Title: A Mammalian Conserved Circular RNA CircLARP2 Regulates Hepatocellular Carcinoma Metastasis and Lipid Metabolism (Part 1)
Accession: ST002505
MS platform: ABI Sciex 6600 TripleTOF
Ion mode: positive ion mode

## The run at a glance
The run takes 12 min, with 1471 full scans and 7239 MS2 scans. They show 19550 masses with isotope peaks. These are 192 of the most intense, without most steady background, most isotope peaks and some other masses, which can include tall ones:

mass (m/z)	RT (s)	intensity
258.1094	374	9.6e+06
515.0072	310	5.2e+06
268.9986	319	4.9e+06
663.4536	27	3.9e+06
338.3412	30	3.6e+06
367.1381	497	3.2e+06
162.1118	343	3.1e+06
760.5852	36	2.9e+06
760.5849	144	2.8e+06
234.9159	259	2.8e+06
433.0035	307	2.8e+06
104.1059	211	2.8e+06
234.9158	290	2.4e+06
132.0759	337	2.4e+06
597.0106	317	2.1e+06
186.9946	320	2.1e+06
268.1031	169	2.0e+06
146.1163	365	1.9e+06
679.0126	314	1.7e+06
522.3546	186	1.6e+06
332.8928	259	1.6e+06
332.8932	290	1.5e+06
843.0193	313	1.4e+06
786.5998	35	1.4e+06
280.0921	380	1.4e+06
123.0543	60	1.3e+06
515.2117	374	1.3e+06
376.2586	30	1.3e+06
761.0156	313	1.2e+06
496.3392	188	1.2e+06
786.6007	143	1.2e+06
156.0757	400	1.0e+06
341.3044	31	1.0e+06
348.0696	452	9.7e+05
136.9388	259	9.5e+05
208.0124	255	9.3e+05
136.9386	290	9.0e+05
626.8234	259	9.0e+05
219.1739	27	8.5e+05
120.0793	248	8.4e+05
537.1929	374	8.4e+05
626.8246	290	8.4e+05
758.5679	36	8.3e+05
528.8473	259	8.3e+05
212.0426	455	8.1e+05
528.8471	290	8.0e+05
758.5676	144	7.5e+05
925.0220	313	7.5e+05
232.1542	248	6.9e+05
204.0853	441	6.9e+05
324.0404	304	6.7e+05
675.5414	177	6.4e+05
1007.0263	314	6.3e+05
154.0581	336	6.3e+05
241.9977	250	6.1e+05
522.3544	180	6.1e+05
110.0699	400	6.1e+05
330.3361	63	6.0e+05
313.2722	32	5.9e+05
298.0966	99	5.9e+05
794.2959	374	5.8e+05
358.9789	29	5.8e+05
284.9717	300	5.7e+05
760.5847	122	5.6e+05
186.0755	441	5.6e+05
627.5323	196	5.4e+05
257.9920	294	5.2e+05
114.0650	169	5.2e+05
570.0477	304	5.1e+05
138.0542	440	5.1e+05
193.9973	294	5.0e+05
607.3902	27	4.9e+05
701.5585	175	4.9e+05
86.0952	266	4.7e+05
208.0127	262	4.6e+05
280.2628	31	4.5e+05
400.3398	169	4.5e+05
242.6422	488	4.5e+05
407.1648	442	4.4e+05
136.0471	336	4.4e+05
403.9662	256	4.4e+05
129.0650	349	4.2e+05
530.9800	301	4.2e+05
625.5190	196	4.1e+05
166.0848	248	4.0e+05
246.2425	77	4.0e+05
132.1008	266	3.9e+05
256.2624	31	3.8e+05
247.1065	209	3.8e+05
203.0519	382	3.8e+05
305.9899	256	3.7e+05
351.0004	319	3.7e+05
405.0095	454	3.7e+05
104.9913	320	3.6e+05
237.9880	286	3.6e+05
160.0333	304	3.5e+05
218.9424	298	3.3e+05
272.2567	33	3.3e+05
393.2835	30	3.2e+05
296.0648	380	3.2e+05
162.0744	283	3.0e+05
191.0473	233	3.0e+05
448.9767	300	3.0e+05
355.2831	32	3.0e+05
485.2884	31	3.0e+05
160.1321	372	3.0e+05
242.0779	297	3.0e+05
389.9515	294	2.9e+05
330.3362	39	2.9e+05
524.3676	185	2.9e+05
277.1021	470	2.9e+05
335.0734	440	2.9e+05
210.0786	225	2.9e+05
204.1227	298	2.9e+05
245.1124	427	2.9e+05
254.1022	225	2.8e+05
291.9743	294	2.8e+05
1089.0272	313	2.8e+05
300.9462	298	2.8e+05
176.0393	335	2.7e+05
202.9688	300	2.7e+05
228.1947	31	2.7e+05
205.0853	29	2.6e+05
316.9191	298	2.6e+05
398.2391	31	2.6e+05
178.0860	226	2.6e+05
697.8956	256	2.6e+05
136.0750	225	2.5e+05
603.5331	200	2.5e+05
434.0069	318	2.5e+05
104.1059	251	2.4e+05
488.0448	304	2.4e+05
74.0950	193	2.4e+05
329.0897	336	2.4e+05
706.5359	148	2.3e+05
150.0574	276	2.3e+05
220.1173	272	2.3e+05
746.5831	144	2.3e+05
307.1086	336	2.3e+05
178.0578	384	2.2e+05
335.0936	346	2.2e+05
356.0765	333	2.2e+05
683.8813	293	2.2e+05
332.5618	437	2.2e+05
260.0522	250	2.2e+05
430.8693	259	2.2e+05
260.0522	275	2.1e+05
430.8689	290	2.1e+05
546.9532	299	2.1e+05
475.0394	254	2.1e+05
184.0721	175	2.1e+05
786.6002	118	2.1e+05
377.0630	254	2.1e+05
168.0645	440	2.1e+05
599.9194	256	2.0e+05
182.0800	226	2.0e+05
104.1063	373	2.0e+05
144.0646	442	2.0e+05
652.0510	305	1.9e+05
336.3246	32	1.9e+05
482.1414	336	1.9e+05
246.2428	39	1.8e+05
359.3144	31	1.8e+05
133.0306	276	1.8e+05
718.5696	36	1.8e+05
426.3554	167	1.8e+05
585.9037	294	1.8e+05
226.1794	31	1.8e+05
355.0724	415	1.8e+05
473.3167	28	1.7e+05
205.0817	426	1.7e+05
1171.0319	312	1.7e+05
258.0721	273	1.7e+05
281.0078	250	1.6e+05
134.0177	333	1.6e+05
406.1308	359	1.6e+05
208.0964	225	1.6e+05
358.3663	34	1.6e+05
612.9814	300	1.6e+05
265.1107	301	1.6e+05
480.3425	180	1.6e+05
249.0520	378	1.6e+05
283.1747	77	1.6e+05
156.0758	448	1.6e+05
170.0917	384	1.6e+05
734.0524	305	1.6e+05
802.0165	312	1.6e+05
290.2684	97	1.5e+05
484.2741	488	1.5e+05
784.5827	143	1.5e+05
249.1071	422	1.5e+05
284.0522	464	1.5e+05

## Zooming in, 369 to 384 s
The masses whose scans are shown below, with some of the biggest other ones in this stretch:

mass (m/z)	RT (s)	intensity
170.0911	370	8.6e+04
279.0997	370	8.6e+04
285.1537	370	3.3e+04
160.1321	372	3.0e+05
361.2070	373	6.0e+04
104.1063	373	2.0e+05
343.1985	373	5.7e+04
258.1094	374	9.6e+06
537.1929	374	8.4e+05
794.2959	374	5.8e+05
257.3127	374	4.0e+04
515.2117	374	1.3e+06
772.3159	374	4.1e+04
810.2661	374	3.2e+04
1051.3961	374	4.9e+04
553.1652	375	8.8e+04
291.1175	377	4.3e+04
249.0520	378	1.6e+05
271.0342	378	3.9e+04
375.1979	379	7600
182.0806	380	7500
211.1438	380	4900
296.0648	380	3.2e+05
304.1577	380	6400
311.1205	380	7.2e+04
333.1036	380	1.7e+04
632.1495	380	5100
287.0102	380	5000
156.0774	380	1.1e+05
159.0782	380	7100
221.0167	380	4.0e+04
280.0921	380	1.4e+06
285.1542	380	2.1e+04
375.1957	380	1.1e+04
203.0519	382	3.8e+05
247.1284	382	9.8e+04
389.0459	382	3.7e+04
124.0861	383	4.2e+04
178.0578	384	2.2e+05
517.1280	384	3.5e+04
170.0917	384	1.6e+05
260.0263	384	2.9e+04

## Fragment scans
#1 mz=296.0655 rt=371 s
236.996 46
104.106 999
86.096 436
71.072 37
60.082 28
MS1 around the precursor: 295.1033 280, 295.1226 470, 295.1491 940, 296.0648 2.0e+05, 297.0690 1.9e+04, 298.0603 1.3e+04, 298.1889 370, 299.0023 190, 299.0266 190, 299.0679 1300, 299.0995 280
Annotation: Likely Glycero-3-phosphocholine, C[N+](C)(C)CCOP(=O)([O-])OCC(O)CO (C8H20NO6P, [M+K]+). Likely class: Glycerophospholipids. Another ion of the same compound would help confirm this.
Fragment ions: 104.106 C5H14NO+ choline; 86.096 C5H12N+

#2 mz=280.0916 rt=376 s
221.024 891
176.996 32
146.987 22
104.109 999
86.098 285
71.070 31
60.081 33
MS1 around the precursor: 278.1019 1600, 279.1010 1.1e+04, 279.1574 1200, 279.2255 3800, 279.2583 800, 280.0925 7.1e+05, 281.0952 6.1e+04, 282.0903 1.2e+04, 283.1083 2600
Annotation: Comes out with scan 1, and together they fit one molecule, C8H20NO6P, as [M+K]+ there and [M+Na]+ here. So this ion is probably C8H20NNaO6P+.

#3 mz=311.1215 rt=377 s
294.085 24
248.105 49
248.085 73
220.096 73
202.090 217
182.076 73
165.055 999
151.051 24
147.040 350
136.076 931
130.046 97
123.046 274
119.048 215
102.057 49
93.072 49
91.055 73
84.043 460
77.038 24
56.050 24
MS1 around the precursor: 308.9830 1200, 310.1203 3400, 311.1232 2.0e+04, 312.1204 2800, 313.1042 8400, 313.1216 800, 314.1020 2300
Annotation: Likely Glutamyltyrosine, NC(CCC(=O)NC(Cc1ccc(O)cc1)C(=O)O)C(=O)O (C14H18N2O6, [M+H]+). Likely class: Carboxylic acids and derivatives.
Fragment ions: 220.096 C12H14NO3+ loss of C2H5NO3; 165.055 C9H9O3+ (*C(Cc1ccc(O)cc1)C(=O)O); 147.040 C4H7N2O4+ loss of C10H12O2; 136.076 C8H10NO+ tyrosine immonium; 119.048 C8H7O+ loss of C6H12N2O5; 91.055 C7H7+ benzyl/tropylium; 84.043 C4H6NO+
Possible structures for C14H18N2O6 [M+H]+ (probability): Glutamyltyrosine, NC(CCC(=O)NC(Cc1ccc(O)cc1)C(=O)O)C(=O)O, p=88%; not listed, p=12%

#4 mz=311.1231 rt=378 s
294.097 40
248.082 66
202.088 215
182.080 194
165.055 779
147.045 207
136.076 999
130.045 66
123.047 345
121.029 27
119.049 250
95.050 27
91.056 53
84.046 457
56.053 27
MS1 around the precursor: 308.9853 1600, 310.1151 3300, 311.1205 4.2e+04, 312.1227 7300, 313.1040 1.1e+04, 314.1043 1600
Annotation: Level 2: Glutamyltyrosine | C14H18N2O6 | [M+H]+ | NC(CCC(O)=NC(Cc1ccc(O)cc1)C(=O)O)C(=O)O Alternative with the same formula: alpha-Glutamyl-Tyrosine (NC(CCC(=O)O)C(O)=NC(Cc1ccc(O)cc1)C(=O)O). Compound class: Organic acids and derivatives > Carboxylic acids and derivatives.
Fragment ions: 294.097 C14H16NO6+ loss of NH3; 182.080 C9H12NO3+ loss of C5H7NO3; 165.055 C9H9O3+ loss of C5H10N2O3; 147.045 C9H7O2+ loss of C5H12N2O4; 136.076 C8H10NO+ loss of C6H9NO5; 119.049 C8H7O+ loss of C6H12N2O5; 95.050 C6H7O+; 84.046 C4H6NO+

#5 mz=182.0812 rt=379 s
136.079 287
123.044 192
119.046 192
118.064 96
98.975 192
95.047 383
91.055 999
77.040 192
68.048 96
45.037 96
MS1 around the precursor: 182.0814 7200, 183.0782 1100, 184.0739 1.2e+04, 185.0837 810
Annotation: Elutes with scan 4, whose fragments include this mass, so it may be a piece formed before the scan. Going by this scan only: Composition C9H12NO3+; not identified further. This scan alone may not settle the call.

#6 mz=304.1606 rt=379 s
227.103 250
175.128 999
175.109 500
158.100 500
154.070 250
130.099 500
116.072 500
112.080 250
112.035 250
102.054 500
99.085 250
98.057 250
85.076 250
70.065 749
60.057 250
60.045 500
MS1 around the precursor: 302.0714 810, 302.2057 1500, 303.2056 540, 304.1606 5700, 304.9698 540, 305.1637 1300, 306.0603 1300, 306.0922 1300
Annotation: Small ions: 102.054 C4H8NO2+, 85.076 C4H9N2+, 70.065 C4H8N+, 60.045 C2H6NO+. Commonly read as 70.065 (proline immonium), though other structures fit.

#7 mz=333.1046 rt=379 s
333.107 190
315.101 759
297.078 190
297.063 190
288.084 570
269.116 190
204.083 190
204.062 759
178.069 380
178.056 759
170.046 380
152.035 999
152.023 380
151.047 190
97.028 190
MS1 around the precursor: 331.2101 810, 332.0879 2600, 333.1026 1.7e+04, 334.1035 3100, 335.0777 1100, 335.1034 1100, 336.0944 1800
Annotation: Comes out with scan 3, and together they fit one molecule, C14H18N2O6, as [M+H]+ there and [M+Na]+ here. Tentatively Glutamyltyrosine, NC(CCC(=O)NC(Cc1ccc(O)cc1)C(=O)O)C(=O)O or a related isomer (C14H18N2O6, [M+Na]+). This scan alone may not settle the call.
Fragment ions: 333.107 C14H18N2NaO6+ precursor; 288.084 C13H15NNaO5+ loss of CH3NO; 204.062 C9H11NNaO3+ loss of C5H7NO3; 170.046 C7H8NO4+ loss of C7H10NNaO2; 152.035 C7H6NO3+ loss of C7H12NNaO3; 151.047 C5H8N2NaO2+ loss of C9H10O4; 97.028 C5H5O2+
Possible structures for C14H18N2O6 [M+Na]+ (probability): Glutamyltyrosine, NC(CCC(=O)NC(Cc1ccc(O)cc1)C(=O)O)C(=O)O, p=11%; NC(CCC(=O)OC(=O)C(N)Cc1ccc(O)cc1)C(=O)O, p=5%; not listed, p=84%

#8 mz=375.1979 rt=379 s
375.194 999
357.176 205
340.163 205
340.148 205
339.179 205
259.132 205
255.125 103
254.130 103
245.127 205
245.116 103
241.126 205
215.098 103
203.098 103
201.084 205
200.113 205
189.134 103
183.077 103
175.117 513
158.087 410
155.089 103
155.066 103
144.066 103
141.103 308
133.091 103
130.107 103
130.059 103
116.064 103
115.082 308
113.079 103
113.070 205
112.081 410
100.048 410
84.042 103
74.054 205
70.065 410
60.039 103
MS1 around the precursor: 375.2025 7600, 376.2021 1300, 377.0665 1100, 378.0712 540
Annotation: Precursor loses H2O + NH3 to 340.163, 2 H2O to 339.179. Small ions: 70.065 C4H8N+. Commonly read as 70.065 (proline immonium), though other structures fit.

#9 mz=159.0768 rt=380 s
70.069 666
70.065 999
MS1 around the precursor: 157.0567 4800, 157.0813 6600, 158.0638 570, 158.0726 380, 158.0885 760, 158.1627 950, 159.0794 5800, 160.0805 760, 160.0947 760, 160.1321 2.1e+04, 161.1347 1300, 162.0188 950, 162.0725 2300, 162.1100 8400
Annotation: Ion C6H11N2O3+, likely [M+H]+ of C6H10N2O3; structure open. This scan alone may not settle the call.
Fragment ions: 70.065 C4H8N+ loss of C2H3NO3

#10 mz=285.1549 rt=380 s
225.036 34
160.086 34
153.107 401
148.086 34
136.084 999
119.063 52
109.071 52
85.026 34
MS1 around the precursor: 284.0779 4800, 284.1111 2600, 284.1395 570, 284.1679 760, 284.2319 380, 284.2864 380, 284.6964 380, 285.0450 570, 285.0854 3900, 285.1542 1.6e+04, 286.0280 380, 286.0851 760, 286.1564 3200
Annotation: Tentative composition C12H21N4O4+. Another ion of the same compound would help confirm this.

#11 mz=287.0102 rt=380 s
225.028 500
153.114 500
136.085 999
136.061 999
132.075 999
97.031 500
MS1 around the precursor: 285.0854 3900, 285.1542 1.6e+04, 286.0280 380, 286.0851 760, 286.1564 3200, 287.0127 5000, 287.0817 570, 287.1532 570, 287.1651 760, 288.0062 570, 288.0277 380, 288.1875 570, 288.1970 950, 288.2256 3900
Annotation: Tentative composition C8H12KN2O5S+. Another ion of the same compound would help confirm this.

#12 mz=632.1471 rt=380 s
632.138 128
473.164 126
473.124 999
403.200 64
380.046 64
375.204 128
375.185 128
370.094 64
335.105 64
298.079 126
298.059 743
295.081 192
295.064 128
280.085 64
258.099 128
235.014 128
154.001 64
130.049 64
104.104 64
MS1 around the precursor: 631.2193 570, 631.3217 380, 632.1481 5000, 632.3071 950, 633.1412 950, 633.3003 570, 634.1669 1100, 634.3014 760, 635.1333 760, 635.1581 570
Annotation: No confident match or formula.

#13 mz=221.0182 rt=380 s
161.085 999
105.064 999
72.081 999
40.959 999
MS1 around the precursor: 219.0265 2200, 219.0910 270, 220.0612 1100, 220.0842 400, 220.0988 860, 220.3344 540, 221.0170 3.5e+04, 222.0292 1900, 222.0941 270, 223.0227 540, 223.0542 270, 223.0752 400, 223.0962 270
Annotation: Composition C5H11NaO6P+; not identified further. May be an in-source fragment. Some main peaks are unassigned, so the spectrum may be mixed.

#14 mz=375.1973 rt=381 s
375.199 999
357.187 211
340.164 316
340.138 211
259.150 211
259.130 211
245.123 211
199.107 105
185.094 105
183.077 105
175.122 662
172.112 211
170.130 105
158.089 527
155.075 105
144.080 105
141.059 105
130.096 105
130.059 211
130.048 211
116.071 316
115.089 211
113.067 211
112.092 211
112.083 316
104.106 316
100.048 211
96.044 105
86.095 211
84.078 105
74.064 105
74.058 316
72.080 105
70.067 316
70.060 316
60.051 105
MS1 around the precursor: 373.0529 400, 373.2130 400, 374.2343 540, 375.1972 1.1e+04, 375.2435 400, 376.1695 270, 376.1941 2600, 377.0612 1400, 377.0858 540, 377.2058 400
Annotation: Precursor loses H2O to 357.187. Small ions: 116.071 C5H10NO2+, 104.106 C5H14NO+, 72.080 C4H10N+. Commonly read as 104.106 (choline), though other structures fit.

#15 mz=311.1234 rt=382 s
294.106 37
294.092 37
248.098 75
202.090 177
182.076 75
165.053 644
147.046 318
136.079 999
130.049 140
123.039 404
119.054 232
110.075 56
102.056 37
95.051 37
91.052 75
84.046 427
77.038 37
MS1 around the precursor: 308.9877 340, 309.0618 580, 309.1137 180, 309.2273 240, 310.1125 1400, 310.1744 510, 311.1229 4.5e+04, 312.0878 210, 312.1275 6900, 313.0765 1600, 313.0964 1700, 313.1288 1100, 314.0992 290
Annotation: Composition C14H19N2O6+; not identified further. This scan alone may not settle the call. Some main peaks are unassigned, so the spectrum may be mixed.

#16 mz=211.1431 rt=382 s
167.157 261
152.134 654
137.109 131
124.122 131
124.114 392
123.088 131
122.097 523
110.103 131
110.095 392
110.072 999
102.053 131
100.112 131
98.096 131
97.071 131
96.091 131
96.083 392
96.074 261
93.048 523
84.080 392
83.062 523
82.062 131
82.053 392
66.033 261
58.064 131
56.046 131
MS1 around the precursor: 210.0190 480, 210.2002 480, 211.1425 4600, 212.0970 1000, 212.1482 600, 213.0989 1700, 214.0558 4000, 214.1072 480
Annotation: Tentative composition C11H19N2O2+.

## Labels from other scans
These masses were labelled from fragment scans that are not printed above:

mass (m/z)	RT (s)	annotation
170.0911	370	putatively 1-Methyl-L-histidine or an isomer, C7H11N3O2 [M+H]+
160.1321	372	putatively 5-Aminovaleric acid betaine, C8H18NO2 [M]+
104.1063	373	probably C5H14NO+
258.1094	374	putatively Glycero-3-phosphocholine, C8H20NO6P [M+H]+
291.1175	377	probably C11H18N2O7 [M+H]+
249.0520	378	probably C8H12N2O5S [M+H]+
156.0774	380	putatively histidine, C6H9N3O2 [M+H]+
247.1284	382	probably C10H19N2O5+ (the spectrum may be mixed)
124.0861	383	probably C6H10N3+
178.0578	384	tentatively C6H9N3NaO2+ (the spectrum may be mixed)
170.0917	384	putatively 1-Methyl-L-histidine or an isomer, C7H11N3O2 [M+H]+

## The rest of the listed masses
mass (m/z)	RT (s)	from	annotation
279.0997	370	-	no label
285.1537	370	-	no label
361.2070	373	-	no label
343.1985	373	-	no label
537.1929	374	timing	probably [2M+Na]+ of the molecule that gives 258.1094 (putatively Glycero-3-phosphocholine)
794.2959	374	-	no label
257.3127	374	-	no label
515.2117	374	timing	probably [2M+H]+ of the molecule that gives 258.1094 (putatively Glycero-3-phosphocholine)
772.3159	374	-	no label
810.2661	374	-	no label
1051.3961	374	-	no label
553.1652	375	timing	probably [2M+K]+ of the molecule that gives 258.1094 (putatively Glycero-3-phosphocholine)
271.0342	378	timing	probably [M+Na]+ of the molecule that gives 249.0520 (C8H12N2O5S)
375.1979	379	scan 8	no label
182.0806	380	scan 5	probably C9H12NO3+
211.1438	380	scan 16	tentatively C11H19N2O2+
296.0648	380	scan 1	likely Glycero-3-phosphocholine, C8H20NO6P [M+K]+
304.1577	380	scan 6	no label
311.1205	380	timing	probably [M+H]+ of the molecule that gives 333.1036 (tentatively Glutamyltyrosine or an isomer)
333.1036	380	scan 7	tentatively Glutamyltyrosine or an isomer, C14H18N2O6 [M+Na]+
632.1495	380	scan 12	no label
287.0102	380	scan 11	tentatively C8H12KN2O5S+
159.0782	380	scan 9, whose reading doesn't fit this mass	no label
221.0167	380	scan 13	probably C5H11NaO6P+ (the spectrum may be mixed)
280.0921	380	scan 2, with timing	probably [M+Na]+ of the molecule that gives 296.0648 (likely Glycero-3-phosphocholine)
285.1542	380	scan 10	tentatively C12H21N4O4+
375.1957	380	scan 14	no label
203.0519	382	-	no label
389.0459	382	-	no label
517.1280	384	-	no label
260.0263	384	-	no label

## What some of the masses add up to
- At 374 s, 4 masses probably come from one molecule, putatively Glycero-3-phosphocholine (C8H20NO6P): 258.1094 [M+H]+, 515.2117 [2M+H]+, 537.1929 [2M+Na]+ and 553.1652 [2M+K]+.
- At 378 s, 2 masses probably come from one molecule, C8H12N2O5S: 249.0520 [M+H]+ and 271.0342 [M+Na]+.
- At 380 s, 2 masses probably come from one molecule, likely Glycero-3-phosphocholine (C8H20NO6P): 296.0648 [M+K]+ and 280.0921 [M+Na]+.
- At 380 s, 2 masses probably come from one molecule, tentatively Glutamyltyrosine or an isomer (C14H18N2O6): 333.1036 [M+Na]+ and 311.1205 [M+H]+.